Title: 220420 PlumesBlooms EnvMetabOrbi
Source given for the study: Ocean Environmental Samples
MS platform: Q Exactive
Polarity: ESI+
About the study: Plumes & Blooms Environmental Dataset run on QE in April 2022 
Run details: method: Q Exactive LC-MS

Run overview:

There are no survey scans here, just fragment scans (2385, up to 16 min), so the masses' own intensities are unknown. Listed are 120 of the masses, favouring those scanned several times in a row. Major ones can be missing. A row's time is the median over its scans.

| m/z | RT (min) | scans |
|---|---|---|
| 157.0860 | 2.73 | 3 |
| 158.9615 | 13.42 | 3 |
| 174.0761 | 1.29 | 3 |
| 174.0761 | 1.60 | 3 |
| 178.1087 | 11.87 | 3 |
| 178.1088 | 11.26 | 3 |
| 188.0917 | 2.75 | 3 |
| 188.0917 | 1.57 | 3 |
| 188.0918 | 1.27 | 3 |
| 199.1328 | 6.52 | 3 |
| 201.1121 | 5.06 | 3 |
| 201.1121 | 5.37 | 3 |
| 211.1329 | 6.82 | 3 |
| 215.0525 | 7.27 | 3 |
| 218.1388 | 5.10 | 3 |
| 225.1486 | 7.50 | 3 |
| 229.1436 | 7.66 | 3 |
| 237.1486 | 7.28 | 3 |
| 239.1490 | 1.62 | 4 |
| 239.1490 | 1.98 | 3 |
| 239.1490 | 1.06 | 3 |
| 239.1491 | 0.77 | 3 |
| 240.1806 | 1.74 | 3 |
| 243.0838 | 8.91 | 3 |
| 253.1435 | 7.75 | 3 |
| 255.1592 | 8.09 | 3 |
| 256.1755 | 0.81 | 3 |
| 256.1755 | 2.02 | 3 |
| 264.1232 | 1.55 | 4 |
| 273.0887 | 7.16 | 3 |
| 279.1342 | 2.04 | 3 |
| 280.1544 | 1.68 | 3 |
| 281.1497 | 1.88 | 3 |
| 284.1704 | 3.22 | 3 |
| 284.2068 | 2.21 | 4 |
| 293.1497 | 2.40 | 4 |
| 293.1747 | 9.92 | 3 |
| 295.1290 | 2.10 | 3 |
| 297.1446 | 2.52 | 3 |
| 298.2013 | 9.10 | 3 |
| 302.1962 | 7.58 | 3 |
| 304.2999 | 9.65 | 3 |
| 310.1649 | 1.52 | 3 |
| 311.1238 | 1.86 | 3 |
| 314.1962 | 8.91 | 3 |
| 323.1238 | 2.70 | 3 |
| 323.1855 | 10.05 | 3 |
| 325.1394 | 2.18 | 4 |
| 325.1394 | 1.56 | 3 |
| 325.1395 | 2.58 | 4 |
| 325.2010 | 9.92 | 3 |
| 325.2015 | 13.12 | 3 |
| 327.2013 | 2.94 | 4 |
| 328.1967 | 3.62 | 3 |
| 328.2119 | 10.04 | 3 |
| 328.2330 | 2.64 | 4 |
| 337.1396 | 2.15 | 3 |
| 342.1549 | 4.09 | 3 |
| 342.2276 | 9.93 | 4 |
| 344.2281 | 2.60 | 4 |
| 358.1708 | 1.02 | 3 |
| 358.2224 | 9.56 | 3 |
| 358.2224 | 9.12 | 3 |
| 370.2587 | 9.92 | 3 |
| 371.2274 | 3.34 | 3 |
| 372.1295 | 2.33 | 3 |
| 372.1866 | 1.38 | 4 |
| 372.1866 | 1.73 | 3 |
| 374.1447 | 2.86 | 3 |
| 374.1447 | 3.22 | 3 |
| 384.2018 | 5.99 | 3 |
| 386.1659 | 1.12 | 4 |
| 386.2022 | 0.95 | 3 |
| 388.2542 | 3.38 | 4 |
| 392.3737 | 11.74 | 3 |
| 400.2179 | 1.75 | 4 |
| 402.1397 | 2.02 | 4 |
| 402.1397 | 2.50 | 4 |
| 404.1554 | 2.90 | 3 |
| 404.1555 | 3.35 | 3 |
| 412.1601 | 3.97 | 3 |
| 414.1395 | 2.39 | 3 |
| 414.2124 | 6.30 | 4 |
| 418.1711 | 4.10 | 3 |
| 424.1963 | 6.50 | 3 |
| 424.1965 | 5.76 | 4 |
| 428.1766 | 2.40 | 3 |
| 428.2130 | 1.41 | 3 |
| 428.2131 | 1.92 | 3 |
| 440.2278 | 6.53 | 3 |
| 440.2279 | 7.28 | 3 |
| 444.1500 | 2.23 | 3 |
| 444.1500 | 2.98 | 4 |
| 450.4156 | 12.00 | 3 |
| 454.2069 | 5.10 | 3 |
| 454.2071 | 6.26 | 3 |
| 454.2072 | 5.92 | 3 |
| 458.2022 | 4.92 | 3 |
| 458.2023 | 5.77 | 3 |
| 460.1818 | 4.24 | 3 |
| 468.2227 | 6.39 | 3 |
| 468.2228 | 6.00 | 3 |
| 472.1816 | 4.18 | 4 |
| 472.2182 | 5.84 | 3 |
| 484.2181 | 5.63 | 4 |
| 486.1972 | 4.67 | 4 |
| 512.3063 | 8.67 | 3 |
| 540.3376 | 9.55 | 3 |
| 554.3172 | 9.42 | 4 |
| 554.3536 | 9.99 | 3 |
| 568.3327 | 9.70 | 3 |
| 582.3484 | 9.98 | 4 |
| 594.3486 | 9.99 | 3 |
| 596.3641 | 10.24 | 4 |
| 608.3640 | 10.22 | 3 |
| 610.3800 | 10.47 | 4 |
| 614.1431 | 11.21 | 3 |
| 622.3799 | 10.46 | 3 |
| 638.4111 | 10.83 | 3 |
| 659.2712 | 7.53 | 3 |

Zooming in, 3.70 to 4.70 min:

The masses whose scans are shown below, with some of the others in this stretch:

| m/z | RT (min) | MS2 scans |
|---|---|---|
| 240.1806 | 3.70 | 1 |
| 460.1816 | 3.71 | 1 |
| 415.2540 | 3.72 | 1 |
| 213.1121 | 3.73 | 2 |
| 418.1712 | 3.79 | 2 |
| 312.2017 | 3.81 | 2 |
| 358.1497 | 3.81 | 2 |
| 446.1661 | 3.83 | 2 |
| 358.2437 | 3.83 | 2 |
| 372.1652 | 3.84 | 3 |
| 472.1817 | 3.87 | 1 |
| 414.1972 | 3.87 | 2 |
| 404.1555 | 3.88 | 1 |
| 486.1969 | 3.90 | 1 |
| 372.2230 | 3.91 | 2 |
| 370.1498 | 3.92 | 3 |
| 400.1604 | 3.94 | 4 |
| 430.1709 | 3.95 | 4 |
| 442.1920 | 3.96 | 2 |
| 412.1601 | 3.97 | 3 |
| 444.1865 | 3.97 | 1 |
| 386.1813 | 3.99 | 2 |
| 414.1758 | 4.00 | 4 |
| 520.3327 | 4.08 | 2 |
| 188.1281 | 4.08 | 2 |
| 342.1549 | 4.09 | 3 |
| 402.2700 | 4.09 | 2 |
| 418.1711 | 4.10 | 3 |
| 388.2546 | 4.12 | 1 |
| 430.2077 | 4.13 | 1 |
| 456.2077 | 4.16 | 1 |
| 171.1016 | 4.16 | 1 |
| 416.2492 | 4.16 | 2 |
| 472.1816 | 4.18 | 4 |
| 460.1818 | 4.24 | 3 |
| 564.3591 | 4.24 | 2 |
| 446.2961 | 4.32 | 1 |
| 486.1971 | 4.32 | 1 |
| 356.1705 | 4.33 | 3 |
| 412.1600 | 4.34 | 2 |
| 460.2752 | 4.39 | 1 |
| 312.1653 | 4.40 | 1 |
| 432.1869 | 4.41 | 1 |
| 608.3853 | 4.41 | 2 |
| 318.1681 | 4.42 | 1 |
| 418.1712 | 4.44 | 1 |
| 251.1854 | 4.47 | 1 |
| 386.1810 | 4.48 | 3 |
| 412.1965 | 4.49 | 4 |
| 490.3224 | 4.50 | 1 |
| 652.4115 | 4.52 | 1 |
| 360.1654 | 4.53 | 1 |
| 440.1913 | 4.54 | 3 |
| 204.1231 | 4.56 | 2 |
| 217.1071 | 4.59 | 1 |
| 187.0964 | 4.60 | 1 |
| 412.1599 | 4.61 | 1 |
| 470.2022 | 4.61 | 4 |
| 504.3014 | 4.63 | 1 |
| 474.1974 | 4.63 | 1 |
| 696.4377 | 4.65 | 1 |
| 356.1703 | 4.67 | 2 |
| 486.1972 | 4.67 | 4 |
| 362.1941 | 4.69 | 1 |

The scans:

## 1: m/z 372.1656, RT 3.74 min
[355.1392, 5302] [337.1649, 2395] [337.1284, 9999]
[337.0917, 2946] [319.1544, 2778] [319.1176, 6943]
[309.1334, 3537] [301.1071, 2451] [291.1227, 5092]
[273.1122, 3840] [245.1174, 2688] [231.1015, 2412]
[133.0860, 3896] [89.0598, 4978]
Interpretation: Ion C17H26NO8+, likely [M+NH4]+ of C17H22O8; structure open.
Peak assignments: 355.1392 C17H23O8+ loss of NH3 | 337.1284 C17H21O7+ loss of H2O + NH3 | 319.1176 C17H19O6+ loss of 2 H2O + NH3 | 309.1334 C16H21O6+ loss of CH5NO2 | 301.1071 C17H17O5+ | 291.1227 C16H19O5+ | 273.1122 C16H17O4+ | 245.1174 C15H17O3+ | 231.1015 C14H15O3+ | 133.0860 C6H13O3+ | 89.0598 C4H9O2+

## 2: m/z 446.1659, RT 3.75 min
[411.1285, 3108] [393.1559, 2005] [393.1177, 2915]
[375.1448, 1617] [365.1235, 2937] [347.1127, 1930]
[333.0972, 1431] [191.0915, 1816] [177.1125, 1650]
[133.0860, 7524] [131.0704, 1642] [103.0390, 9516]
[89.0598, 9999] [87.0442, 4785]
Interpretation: Ion C19H28NO11+, likely [M+NH4]+ of C19H24O11; structure open.
Peak assignments: 411.1285 C19H23O10+ loss of H2O + NH3 | 393.1177 C19H21O9+ loss of 2 H2O + NH3 | 365.1235 C18H21O8+ | 347.1127 C18H19O7+ | 333.0972 C17H17O7+ | 191.0915 C8H15O5+ | 177.1125 C8H17O4+ | 133.0860 C6H13O3+ | 131.0704 C6H11O3+ | 103.0390 C4H7O3+ | 89.0598 C4H9O2+ | 87.0442 C4H7O2+

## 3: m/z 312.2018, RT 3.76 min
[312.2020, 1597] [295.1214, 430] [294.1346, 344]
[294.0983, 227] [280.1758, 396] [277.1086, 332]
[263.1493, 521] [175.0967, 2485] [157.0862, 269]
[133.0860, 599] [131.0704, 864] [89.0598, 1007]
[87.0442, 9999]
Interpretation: Ion C13H30NO7+, likely [M+NH4]+ of C13H26O7; structure open. Class: Organooxygen compounds.
Structure candidates for C13H26O7 [M+NH4]+, most likely first: COCCOCCOCCOCCOCCOC(C)=O 0.18 | 2-methoxy-1,4,7,10,13,16-hexaoxacyclooctadecane, COC1COCCOCCOCCOCCOCCO1 0.07 | COCCOCCOCCOCCOCCOCC=O 0.03 | none of these 0.72
Peak assignments: 312.2020 precursor | 263.1493 C12H23O6+ | 133.0860 C6H13O3+ | 131.0704 C6H11O3+ | 89.0598 C4H9O2+ | 87.0442 C4H7O2+

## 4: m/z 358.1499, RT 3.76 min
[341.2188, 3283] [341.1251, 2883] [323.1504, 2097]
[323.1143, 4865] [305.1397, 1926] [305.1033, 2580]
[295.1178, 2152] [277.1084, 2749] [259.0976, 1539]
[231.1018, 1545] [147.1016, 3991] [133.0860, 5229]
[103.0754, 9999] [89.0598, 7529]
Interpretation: Ion C16H24NO8+, likely [M+NH4]+ of C16H20O8; structure open.
Peak assignments: 295.1178 C15H19O6+ loss of CH5NO2 | 259.0976 C15H15O4+ | 231.1018 C14H15O3+ | 147.1016 C7H15O3+ | 133.0860 C6H13O3+ | 103.0754 C5H11O2+ | 89.0598 C4H9O2+

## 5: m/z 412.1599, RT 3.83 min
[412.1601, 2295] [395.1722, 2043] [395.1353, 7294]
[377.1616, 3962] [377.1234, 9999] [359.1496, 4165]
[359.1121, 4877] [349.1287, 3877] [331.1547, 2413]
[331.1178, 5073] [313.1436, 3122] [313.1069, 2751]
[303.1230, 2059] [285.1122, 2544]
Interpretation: Ion C19H26NO9+, likely [M+NH4]+ of C19H22O9; structure open.
Peak assignments: 412.1601 precursor | 377.1234 C19H21O8+ loss of H2O + NH3 | 359.1121 C19H19O7+ loss of 2 H2O + NH3 | 349.1287 C18H21O7+ loss of CH5NO2 | 331.1178 C18H19O6+ | 313.1069 C18H17O5+ | 303.1230 C17H19O5+ | 285.1122 C17H17O4+

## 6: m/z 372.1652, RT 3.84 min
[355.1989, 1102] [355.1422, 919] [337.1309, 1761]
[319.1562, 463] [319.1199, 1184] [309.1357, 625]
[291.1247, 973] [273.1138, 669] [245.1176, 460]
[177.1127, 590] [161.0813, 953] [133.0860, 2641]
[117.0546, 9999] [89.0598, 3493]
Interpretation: Ion C17H26NO8+, likely [M+NH4]+ of C17H22O8; structure open.
Peak assignments: 245.1176 C15H17O3+ | 177.1127 C8H17O4+ | 161.0813 C7H13O4+ | 133.0860 C6H13O3+ | 117.0546 C5H9O3+ | 89.0598 C4H9O2+

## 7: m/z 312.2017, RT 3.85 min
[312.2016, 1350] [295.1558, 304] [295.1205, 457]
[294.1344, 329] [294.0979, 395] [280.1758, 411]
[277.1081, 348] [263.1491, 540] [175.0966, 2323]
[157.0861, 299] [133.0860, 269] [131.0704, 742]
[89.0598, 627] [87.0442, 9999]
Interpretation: Ion C13H30NO7+, likely [M+NH4]+ of C13H26O7; structure open. Class: Organooxygen compounds.
Structure candidates for C13H26O7 [M+NH4]+, most likely first: COCCOCCOCCOCCOCCOC(C)=O 0.18 | 2-methoxy-1,4,7,10,13,16-hexaoxacyclooctadecane, COC1COCCOCCOCCOCCOCCO1 0.07 | COCCOCCOCCOCCOCCOCC=O 0.03 | none of these 0.72
Peak assignments: 312.2016 precursor | 280.1758 C12H26NO6+ loss of CH4O | 263.1491 C12H23O6+ | 131.0704 C6H11O3+ | 89.0598 C4H9O2+ | 87.0442 C4H7O2+

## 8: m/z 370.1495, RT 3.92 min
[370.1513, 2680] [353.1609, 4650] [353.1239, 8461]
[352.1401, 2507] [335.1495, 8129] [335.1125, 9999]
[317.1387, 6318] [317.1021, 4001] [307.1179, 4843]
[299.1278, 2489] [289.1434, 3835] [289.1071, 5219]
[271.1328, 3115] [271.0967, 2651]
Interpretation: Ion formula C17H24NO8+; adduct and structure open.
Peak assignments: 370.1513 precursor | 353.1239 C17H21O8+ loss of NH3 | 352.1401 C17H22NO7+ loss of H2O | 335.1125 C17H19O7+ loss of H2O + NH3 | 317.1021 C17H17O6+ loss of 2 H2O + NH3 | 307.1179 C16H19O6+ loss of CH5NO2 | 289.1071 C16H17O5+ | 271.0967 C16H15O4+

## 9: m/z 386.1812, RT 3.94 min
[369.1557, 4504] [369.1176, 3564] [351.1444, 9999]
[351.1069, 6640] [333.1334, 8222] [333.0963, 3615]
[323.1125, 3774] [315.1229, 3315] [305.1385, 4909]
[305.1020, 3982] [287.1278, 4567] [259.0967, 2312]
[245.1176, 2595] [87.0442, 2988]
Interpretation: Ion C18H28NO8+, likely [M+NH4]+ of C18H24O8; structure open.
Peak assignments: 369.1557 C18H25O8+ loss of NH3 | 351.1444 C18H23O7+ loss of H2O + NH3 | 333.1334 C18H21O6+ loss of 2 H2O + NH3 | 323.1125 C16H19O7+ | 315.1229 C18H19O5+ | 305.1385 C17H21O5+ | 305.1020 C16H17O6+ | 287.1278 C17H19O4+ | 259.0967 C15H15O4+ | 245.1176 C15H17O3+ | 87.0442 C4H7O2+

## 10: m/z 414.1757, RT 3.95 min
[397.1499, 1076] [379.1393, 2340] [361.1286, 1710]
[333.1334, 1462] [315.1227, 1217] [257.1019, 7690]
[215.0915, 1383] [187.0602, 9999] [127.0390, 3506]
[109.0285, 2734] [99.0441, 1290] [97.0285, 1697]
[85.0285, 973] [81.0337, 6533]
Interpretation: Ion C19H28NO9+, likely [M+NH4]+ of C19H24O9; structure open.
Peak assignments: 397.1499 C19H25O9+ loss of NH3 | 379.1393 C19H23O8+ loss of H2O + NH3 | 361.1286 C19H21O7+ loss of 2 H2O + NH3 | 333.1334 C18H21O6+ | 315.1227 C18H19O5+ | 257.1019 C12H17O6+ | 215.0915 C10H15O5+ | 187.0602 C8H11O5+ | 127.0390 C6H7O3+ | 109.0285 C6H5O2+ | 99.0441 C5H7O2+ | 97.0285 C5H5O2+ | 85.0285 C4H5O2+ | 81.0337 C5H5O+

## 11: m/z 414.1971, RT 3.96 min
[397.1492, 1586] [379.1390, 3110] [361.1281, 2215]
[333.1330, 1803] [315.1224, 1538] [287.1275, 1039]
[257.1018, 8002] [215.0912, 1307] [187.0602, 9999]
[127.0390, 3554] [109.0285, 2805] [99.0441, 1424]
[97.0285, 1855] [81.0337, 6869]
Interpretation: Ion C16H32NO11+, likely [M+NH4]+ of C16H28O11; structure open. Class: Saccharolipids.
Peak assignments: 215.0912 C10H15O5+ | 187.0602 C8H11O5+ | 127.0390 C6H7O3+ | 109.0285 C6H5O2+ | 99.0441 C5H7O2+ | 97.0285 C5H5O2+ | 81.0337 C5H5O+

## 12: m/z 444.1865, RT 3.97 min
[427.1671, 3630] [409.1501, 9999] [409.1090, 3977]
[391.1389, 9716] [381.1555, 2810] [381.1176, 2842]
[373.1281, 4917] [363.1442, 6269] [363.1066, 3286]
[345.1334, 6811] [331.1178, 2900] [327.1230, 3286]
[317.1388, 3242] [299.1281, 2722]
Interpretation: Ion C20H30NO10+, likely [M+NH4]+ of C20H26O10; structure open.
Peak assignments: 409.1501 C20H25O9+ loss of H2O + NH3 | 391.1389 C20H23O8+ loss of 2 H2O + NH3 | 381.1555 C19H25O8+ loss of CH5NO2 | 381.1176 C18H21O9+ | 373.1281 C20H21O7+ | 363.1442 C19H23O7+ | 345.1334 C19H21O6+ | 331.1178 C18H19O6+ | 327.1230 C19H19O5+ | 317.1388 C18H21O5+ | 299.1281 C18H19O4+

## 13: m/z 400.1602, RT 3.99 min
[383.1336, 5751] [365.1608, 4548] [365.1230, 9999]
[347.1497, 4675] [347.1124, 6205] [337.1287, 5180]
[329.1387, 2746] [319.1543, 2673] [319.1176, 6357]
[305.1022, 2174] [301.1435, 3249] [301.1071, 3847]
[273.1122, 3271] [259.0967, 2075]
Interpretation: Ion C18H26NO9+, likely [M+NH4]+ of C18H22O9; structure open.
Peak assignments: 383.1336 C18H23O9+ loss of NH3 | 365.1230 C18H21O8+ loss of H2O + NH3 | 347.1124 C18H19O7+ loss of 2 H2O + NH3 | 337.1287 C17H21O7+ loss of CH5NO2 | 319.1176 C17H19O6+ | 305.1022 C16H17O6+ | 301.1071 C17H17O5+ | 273.1122 C16H17O4+ | 259.0967 C15H15O4+

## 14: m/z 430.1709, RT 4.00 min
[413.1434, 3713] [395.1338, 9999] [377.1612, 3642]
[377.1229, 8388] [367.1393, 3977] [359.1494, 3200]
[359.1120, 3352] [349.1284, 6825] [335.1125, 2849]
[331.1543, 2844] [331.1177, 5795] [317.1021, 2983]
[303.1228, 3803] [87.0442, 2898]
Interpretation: Ion C19H28NO10+, likely [M+NH4]+ of C19H24O10; structure open.
Peak assignments: 413.1434 C19H25O10+ loss of NH3 | 395.1338 C19H23O9+ loss of H2O + NH3 | 377.1229 C19H21O8+ loss of 2 H2O + NH3 | 367.1393 C18H23O8+ loss of CH5NO2 | 359.1120 C19H19O7+ | 349.1284 C18H21O7+ | 335.1125 C17H19O7+ | 331.1177 C18H19O6+ | 317.1021 C17H17O6+ | 303.1228 C17H19O5+ | 87.0442 C4H7O2+

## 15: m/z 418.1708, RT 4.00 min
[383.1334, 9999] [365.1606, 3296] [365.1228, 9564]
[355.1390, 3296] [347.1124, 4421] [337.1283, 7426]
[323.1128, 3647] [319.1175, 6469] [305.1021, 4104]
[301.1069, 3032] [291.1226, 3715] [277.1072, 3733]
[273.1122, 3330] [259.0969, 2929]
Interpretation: Ion C18H28NO10+, likely [M+NH4]+ of C18H24O10; structure open.
Peak assignments: 383.1334 C18H23O9+ loss of H2O + NH3 | 365.1228 C18H21O8+ loss of 2 H2O + NH3 | 355.1390 C17H23O8+ loss of CH5NO2 | 347.1124 C18H19O7+ | 337.1283 C17H21O7+ | 323.1128 C16H19O7+ | 319.1175 C17H19O6+ | 305.1021 C16H17O6+ | 301.1069 C17H17O5+ | 291.1226 C16H19O5+ | 277.1072 C15H17O5+ | 273.1122 C16H17O4+ | 259.0969 C15H15O4+

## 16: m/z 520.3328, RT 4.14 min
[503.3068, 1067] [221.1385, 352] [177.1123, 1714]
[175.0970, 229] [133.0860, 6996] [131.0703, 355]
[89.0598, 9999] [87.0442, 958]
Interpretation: C22H46O12, seen as [M+NH4]+. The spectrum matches undecaethylene glycol, OCCOCCOCCOCCOCCOCCOCCOCCOCCOCCOCCO (MSI level 2). Belongs to Organic oxygen compounds > Organooxygen compounds.
Peak assignments: 503.3068 C22H47O12+ loss of NH3 | 221.1385 C10H21O5+ (piece *CCOCCOCCOCCOCCO) | 177.1123 C8H17O4+ (piece *CCOCCOCCOCCO) | 175.0970 C8H15O4+ | 133.0860 C6H13O3+ (piece *CCOCCOCCO) | 131.0703 C6H11O3+ | 89.0598 C4H9O2+ (piece *CCOCCO) | 87.0442 C4H7O2+

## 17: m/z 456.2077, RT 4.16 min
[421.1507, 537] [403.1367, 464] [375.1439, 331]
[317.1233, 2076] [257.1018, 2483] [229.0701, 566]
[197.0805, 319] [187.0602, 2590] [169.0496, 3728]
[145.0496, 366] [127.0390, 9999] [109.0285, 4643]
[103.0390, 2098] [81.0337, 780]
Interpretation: Ion C18H34NO12+, likely [M+NH4]+ of C18H30O12; structure open. Class: Saccharolipids.
Peak assignments: 229.0701 C10H13O6+ | 187.0602 C8H11O5+ | 169.0496 C8H9O4+ | 127.0390 C6H7O3+ | 109.0285 C6H5O2+ | 103.0390 C4H7O3+ | 81.0337 C5H5O+

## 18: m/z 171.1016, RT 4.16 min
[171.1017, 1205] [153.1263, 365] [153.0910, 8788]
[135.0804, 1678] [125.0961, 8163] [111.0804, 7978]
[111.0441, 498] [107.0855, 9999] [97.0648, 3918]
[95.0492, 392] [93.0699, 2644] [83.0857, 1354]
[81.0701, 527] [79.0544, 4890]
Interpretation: Ion formula C9H15O3+; adduct and structure open.
Peak assignments: 171.1017 precursor | 153.0910 C9H13O2+ loss of H2O | 135.0804 C9H11O+ loss of 2 H2O | 125.0961 C8H13O+ loss of CH2O2 | 111.0804 C7H11O+ loss of C2H4O2 | 111.0441 C6H7O2+ loss of C3H8O | 107.0855 C8H11+ loss of CH2O2 + H2O | 97.0648 C6H9O+ loss of C3H6O2 | 93.0699 C7H9+ loss of C2H6O3 | 83.0857 C6H11+ loss of C3H4O3 | 81.0701 C6H9+ loss of C3H6O3 | 79.0544 C6H7+ loss of C3H8O3

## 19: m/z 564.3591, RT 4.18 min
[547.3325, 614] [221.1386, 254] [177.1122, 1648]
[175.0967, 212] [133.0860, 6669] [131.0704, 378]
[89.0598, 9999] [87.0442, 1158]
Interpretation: Neutral formula C24H50O13 ([M+NH4]+); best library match dodecaethylene glycol, SMILES C(COCCOCCOCCOCCOCCOCCO)OCCOCCOCCOCCOCCO. (Organic oxygen compounds / Organooxygen compounds).
Peak assignments: 547.3325 C24H51O13+ loss of NH3 | 221.1386 C10H21O5+ (piece *CCOCCOCCOCCOCCO) | 177.1122 C8H17O4+ (piece *CCOCCOCCOCCO) | 175.0967 C8H15O4+ | 133.0860 C6H13O3+ (piece *CCOCCOCCO) | 131.0704 C6H11O3+ | 89.0598 C4H9O2+ (piece *CCOCCO) | 87.0442 C4H7O2+

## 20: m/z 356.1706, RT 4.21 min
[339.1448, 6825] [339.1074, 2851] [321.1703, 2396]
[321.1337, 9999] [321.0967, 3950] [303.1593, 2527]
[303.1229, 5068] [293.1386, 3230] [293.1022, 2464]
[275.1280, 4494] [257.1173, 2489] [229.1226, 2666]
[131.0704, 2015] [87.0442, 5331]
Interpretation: Ion formula C17H26NO7+; adduct and structure open.
Peak assignments: 339.1448 C17H23O7+ loss of NH3 | 321.1337 C17H21O6+ loss of H2O + NH3 | 303.1229 C17H19O5+ loss of 2 H2O + NH3 | 293.1386 C16H21O5+ loss of CH5NO2 | 293.1022 C15H17O6+ | 275.1280 C16H19O4+ | 257.1173 C16H17O3+ | 229.1226 C15H17O2+ | 131.0704 C6H11O3+ | 87.0442 C4H7O2+

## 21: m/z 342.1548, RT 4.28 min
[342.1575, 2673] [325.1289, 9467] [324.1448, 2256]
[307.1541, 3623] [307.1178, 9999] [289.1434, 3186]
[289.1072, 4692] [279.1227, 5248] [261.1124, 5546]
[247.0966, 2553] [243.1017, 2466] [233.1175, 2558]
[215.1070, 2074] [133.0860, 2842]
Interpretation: Ion formula C16H24NO7+; adduct and structure open.
Peak assignments: 342.1575 precursor | 325.1289 C16H21O7+ loss of NH3 | 324.1448 C16H22NO6+ loss of H2O | 307.1178 C16H19O6+ loss of H2O + NH3 | 289.1072 C16H17O5+ loss of 2 H2O + NH3 | 279.1227 C15H19O5+ loss of CH5NO2 | 261.1124 C15H17O4+ | 247.0966 C14H15O4+ | 243.1017 C15H15O3+ | 233.1175 C14H17O3+ | 215.1070 C14H15O2+ | 133.0860 C6H13O3+

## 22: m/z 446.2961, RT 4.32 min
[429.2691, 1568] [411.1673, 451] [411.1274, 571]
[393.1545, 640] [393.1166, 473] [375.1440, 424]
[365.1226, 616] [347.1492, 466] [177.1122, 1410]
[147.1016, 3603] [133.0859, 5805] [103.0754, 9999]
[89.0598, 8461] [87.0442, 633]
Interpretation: Ion C19H44NO10+, likely [M+NH4]+ of C19H40O10; structure open. Class: Organooxygen compounds.
Structure candidates for C19H40O10 [M+NH4]+, most likely first: nonaethylene glycol monomethyl ether, COCCOCCOCCOCCOCCOCCOCCOCCOCCO 0.25 | none of these 0.75
Peak assignments: 429.2691 C19H41O10+ loss of NH3 | 177.1122 C8H17O4+ | 147.1016 C7H15O3+ | 133.0859 C6H13O3+ | 103.0754 C5H11O2+ | 89.0598 C4H9O2+ | 87.0442 C4H7O2+

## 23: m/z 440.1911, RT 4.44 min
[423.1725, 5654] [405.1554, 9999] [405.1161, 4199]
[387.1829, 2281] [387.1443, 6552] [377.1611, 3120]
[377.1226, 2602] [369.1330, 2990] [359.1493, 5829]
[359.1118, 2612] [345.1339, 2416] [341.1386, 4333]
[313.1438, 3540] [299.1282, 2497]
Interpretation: Ion C21H30NO9+, likely [M+NH4]+ of C21H26O9; structure open.
Peak assignments: 405.1554 C21H25O8+ loss of H2O + NH3 | 387.1443 C21H23O7+ loss of 2 H2O + NH3 | 377.1226 C19H21O8+ | 369.1330 C21H21O6+ | 359.1493 C20H23O6+ | 359.1118 C19H19O7+ | 345.1339 C19H21O6+ | 341.1386 C20H21O5+ | 313.1438 C19H21O4+ | 299.1282 C18H19O4+

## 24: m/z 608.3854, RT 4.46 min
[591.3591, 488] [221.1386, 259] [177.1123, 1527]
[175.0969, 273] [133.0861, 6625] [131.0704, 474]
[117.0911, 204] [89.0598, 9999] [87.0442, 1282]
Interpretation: Formula C26H54O14, ion [M+NH4]+. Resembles HO-PEG13-OH (OCCOCCOCCOCCOCCOCCOCCOCCOCCOCCOCCOCCOCCO) but not peak for peak; possibly an isomer.
Peak assignments: 221.1386 C10H21O5+ | 177.1123 C8H17O4+ | 133.0861 C6H13O3+ | 117.0911 C6H13O2+ | 89.0598 C4H9O2+ | 87.0442 C4H7O2+

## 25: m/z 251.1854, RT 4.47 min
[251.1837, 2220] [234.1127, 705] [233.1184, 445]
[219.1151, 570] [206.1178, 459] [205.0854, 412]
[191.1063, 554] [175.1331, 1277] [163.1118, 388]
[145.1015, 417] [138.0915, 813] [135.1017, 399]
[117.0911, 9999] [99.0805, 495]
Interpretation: Ion C12H27O5+, likely [M+H]+ of C12H26O5; structure open. Class: Organooxygen compounds.
Peak assignments: 251.1837 precursor | 175.1331 C9H19O3+ loss of C3H8O2 | 117.0911 C6H13O2+ | 99.0805 C6H11O+

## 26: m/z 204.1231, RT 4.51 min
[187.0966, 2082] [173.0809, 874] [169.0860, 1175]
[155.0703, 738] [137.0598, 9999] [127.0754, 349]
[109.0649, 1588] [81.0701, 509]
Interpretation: Ion formula C9H18NO4+; adduct and structure open.
Peak assignments: 187.0966 C9H15O4+ loss of NH3 | 173.0809 C8H13O4+ loss of CH5N | 169.0860 C9H13O3+ loss of H2O + NH3 | 155.0703 C8H11O3+ | 137.0598 C8H9O2+ | 109.0649 C7H9O+ | 81.0701 C6H9+

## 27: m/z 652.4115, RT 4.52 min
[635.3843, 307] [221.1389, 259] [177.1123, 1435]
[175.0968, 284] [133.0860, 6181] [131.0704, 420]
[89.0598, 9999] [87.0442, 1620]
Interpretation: Tentative: HO-PEG14-OH (C28H58O15, [M+NH4]+), OCCOCCOCCOCCOCCOCCOCCOCCOCCOCCOCCOCCOCCOCCO, or a close isomer.
Peak assignments: 221.1389 C10H21O5+ | 177.1123 C8H17O4+ | 175.0968 C8H15O4+ | 133.0860 C6H13O3+ | 131.0704 C6H11O3+ | 89.0598 C4H9O2+ | 87.0442 C4H7O2+

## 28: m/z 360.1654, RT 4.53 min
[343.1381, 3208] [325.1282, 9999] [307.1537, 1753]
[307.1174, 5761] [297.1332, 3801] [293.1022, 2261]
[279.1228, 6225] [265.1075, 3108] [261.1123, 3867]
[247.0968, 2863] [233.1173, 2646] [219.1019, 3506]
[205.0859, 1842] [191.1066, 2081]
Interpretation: Ion C16H26NO8+, likely [M+NH4]+ of C16H22O8; structure open.
Peak assignments: 343.1381 C16H23O8+ loss of NH3 | 325.1282 C16H21O7+ loss of H2O + NH3 | 307.1174 C16H19O6+ loss of 2 H2O + NH3 | 297.1332 C15H21O6+ loss of CH5NO2 | 293.1022 C15H17O6+ | 279.1228 C15H19O5+ | 265.1075 C14H17O5+ | 261.1123 C15H17O4+ | 247.0968 C14H15O4+ | 233.1173 C14H17O3+ | 219.1019 C13H15O3+ | 191.1066 C12H15O2+

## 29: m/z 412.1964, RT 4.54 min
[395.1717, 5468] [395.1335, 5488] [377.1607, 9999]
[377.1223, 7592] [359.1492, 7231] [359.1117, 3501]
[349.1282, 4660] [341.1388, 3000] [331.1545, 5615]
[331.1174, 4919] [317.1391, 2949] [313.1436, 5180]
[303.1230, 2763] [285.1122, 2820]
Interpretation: Ion C20H30NO8+, likely [M+NH4]+ of C20H26O8; structure open.
Peak assignments: 377.1607 C20H25O7+ loss of H2O + NH3 | 359.1492 C20H23O6+ loss of 2 H2O + NH3 | 349.1282 C18H21O7+ | 341.1388 C20H21O5+ | 331.1545 C19H23O5+ | 331.1174 C18H19O6+ | 317.1391 C18H21O5+ | 313.1436 C19H21O4+ | 303.1230 C17H19O5+ | 285.1122 C17H17O4+

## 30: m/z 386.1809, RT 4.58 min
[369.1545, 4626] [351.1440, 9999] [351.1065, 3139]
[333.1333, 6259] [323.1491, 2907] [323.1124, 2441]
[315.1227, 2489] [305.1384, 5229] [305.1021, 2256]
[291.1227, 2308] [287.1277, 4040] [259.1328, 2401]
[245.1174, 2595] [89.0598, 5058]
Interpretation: Ion C18H28NO8+, likely [M+NH4]+ of C18H24O8; structure open.
Peak assignments: 369.1545 C18H25O8+ loss of NH3 | 351.1440 C18H23O7+ loss of H2O + NH3 | 333.1333 C18H21O6+ loss of 2 H2O + NH3 | 323.1491 C17H23O6+ loss of CH5NO2 | 323.1124 C16H19O7+ | 315.1227 C18H19O5+ | 305.1384 C17H21O5+ | 305.1021 C16H17O6+ | 291.1227 C16H19O5+ | 287.1277 C17H19O4+ | 259.1328 C16H19O3+ | 245.1174 C15H17O3+ | 89.0598 C4H9O2+

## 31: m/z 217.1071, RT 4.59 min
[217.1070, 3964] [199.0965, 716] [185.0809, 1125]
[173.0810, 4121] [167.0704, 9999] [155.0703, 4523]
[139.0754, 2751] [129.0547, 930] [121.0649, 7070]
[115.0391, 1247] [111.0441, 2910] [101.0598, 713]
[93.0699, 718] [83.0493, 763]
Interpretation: Ion formula probably C10H17O5+.
Peak assignments: 217.1070 precursor | 199.0965 C10H15O4+ loss of H2O | 185.0809 C9H13O4+ loss of CH4O | 173.0810 C8H13O4+ loss of C2H4O | 167.0704 C9H11O3+ | 155.0703 C8H11O3+ loss of C2H6O2 | 139.0754 C8H11O2+ loss of C2H6O3 | 129.0547 C6H9O3+ loss of C4H8O2 | 121.0649 C8H9O+ | 115.0391 C5H7O3+ | 111.0441 C6H7O2+ | 101.0598 C5H9O2+ | 93.0699 C7H9+ | 83.0493 C5H7O+

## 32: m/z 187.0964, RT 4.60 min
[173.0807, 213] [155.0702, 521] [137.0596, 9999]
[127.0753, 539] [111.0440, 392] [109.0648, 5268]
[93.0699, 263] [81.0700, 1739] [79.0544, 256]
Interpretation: Ion formula C9H15O4+; adduct and structure open.
Peak assignments: 155.0702 C8H11O3+ loss of CH4O | 137.0596 C8H9O2+ | 127.0753 C7H11O2+ loss of C2H4O2 | 109.0648 C7H9O+ loss of C2H6O3 | 81.0700 C6H9+

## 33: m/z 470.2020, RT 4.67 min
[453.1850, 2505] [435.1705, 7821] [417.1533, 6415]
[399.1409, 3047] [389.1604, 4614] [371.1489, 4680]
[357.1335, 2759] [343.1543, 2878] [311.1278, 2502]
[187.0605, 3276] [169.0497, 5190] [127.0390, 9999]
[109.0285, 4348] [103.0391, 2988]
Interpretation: Ion formula C22H32NO10+; adduct and structure open.
Peak assignments: 389.1604 C21H25O7+ | 371.1489 C21H23O6+ | 357.1335 C20H21O6+ | 343.1543 C20H23O5+ | 311.1278 C19H19O4+ | 187.0605 C8H11O5+ | 169.0497 C8H9O4+ | 127.0390 C6H7O3+ | 109.0285 C6H5O2+ | 103.0391 C4H7O3+

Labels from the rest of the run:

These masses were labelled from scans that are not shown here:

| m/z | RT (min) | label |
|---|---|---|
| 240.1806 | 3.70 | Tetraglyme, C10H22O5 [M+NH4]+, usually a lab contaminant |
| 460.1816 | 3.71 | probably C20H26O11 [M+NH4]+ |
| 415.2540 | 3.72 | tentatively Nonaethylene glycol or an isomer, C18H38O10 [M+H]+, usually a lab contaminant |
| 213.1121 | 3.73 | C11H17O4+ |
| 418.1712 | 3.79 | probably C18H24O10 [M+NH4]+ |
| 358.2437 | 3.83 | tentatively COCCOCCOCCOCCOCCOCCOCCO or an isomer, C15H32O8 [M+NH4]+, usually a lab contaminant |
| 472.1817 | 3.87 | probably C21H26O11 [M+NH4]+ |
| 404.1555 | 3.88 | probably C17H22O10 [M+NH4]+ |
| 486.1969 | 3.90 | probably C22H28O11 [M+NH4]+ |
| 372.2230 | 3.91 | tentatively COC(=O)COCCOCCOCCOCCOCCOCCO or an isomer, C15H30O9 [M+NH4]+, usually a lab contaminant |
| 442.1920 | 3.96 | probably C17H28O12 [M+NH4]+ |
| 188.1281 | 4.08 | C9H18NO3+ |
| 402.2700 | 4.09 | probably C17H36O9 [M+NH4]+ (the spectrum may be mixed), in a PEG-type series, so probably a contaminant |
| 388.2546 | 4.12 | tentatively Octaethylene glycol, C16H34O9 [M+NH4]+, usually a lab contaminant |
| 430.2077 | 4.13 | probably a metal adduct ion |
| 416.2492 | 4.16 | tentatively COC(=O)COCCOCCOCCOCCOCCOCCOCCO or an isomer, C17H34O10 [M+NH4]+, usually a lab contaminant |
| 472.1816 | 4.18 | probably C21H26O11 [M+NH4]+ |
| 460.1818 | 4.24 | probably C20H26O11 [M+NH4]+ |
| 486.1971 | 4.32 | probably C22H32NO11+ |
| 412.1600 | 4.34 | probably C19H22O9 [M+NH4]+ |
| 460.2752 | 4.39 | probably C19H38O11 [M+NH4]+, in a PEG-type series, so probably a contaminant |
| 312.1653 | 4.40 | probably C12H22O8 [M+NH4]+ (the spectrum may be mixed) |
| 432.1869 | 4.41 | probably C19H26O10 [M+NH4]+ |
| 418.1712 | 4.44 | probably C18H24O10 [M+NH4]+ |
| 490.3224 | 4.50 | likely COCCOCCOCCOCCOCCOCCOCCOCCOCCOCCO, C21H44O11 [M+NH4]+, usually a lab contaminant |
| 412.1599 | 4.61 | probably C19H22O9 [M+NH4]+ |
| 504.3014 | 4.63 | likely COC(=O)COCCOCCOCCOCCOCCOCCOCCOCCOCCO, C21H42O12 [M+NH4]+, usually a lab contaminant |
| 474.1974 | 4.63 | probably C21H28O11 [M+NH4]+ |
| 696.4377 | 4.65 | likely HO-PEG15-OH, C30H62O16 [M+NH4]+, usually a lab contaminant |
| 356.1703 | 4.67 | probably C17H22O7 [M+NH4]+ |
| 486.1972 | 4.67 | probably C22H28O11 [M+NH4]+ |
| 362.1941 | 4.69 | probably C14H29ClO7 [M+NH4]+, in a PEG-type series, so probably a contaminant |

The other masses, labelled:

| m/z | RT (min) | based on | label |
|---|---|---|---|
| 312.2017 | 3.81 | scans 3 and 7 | probably C13H26O7 [M+NH4]+ |
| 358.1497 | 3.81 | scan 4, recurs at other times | probably C16H20O8 [M+NH4]+ (perhaps background, or a peak's tail) |
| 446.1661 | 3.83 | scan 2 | probably C19H24O11 [M+NH4]+ |
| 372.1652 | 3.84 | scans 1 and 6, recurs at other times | probably C17H22O8 [M+NH4]+ (perhaps background, or a peak's tail) |
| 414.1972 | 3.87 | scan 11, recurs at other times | probably C16H28O11 [M+NH4]+ (perhaps background, or a peak's tail) |
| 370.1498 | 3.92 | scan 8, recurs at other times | C17H24NO8+ (perhaps background, or a peak's tail) |
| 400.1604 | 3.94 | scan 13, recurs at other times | probably C18H22O9 [M+NH4]+ (perhaps background, or a peak's tail) |
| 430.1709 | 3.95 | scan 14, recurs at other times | probably C19H24O10 [M+NH4]+ (perhaps background, or a peak's tail) |
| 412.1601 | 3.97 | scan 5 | probably C19H22O9 [M+NH4]+ |
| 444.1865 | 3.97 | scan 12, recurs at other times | probably C20H26O10 [M+NH4]+ (perhaps background, or a peak's tail) |
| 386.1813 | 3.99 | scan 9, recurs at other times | probably C18H24O8 [M+NH4]+ (perhaps background, or a peak's tail) |
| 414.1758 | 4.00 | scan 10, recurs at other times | probably C19H24O9 [M+NH4]+ (perhaps background, or a peak's tail) |
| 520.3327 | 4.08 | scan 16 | putatively undecaethylene glycol, C22H46O12 [M+NH4]+, usually a lab contaminant |
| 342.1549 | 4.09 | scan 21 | C16H24NO7+ |
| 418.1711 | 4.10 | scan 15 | probably C18H24O10 [M+NH4]+ |
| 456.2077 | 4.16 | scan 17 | probably C18H30O12 [M+NH4]+ |
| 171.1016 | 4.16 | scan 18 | C9H15O3+ |
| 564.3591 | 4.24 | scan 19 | putatively dodecaethylene glycol, C24H50O13 [M+NH4]+, usually a lab contaminant |
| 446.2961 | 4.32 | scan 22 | probably C19H40O10 [M+NH4]+, in a PEG-type series, so probably a contaminant |
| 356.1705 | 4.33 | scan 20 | C17H26NO7+ |
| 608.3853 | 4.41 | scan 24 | tentatively HO-PEG13-OH or an isomer, C26H54O14 [M+NH4]+, usually a lab contaminant |
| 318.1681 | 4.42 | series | probably a PEG-type polymer or detergent, in a series with steps of C2H4O |
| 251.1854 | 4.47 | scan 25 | probably C12H26O5 [M+H]+ |
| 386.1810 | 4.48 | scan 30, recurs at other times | probably C18H24O8 [M+NH4]+ (perhaps background, or a peak's tail) |
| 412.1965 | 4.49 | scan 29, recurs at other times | probably C20H26O8 [M+NH4]+ (perhaps background, or a peak's tail) |
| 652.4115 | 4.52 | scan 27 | tentatively HO-PEG14-OH or an isomer, C28H58O15 [M+NH4]+, usually a lab contaminant |
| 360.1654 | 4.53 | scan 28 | probably C16H22O8 [M+NH4]+ |
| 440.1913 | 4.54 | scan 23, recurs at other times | probably C21H26O9 [M+NH4]+ (perhaps background, or a peak's tail) |
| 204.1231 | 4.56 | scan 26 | C9H18NO4+ |
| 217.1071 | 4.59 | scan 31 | tentatively C10H17O5+ |
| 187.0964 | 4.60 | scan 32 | C9H15O4+ |
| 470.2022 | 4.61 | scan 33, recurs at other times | C22H32NO10+ (perhaps background, or a peak's tail) |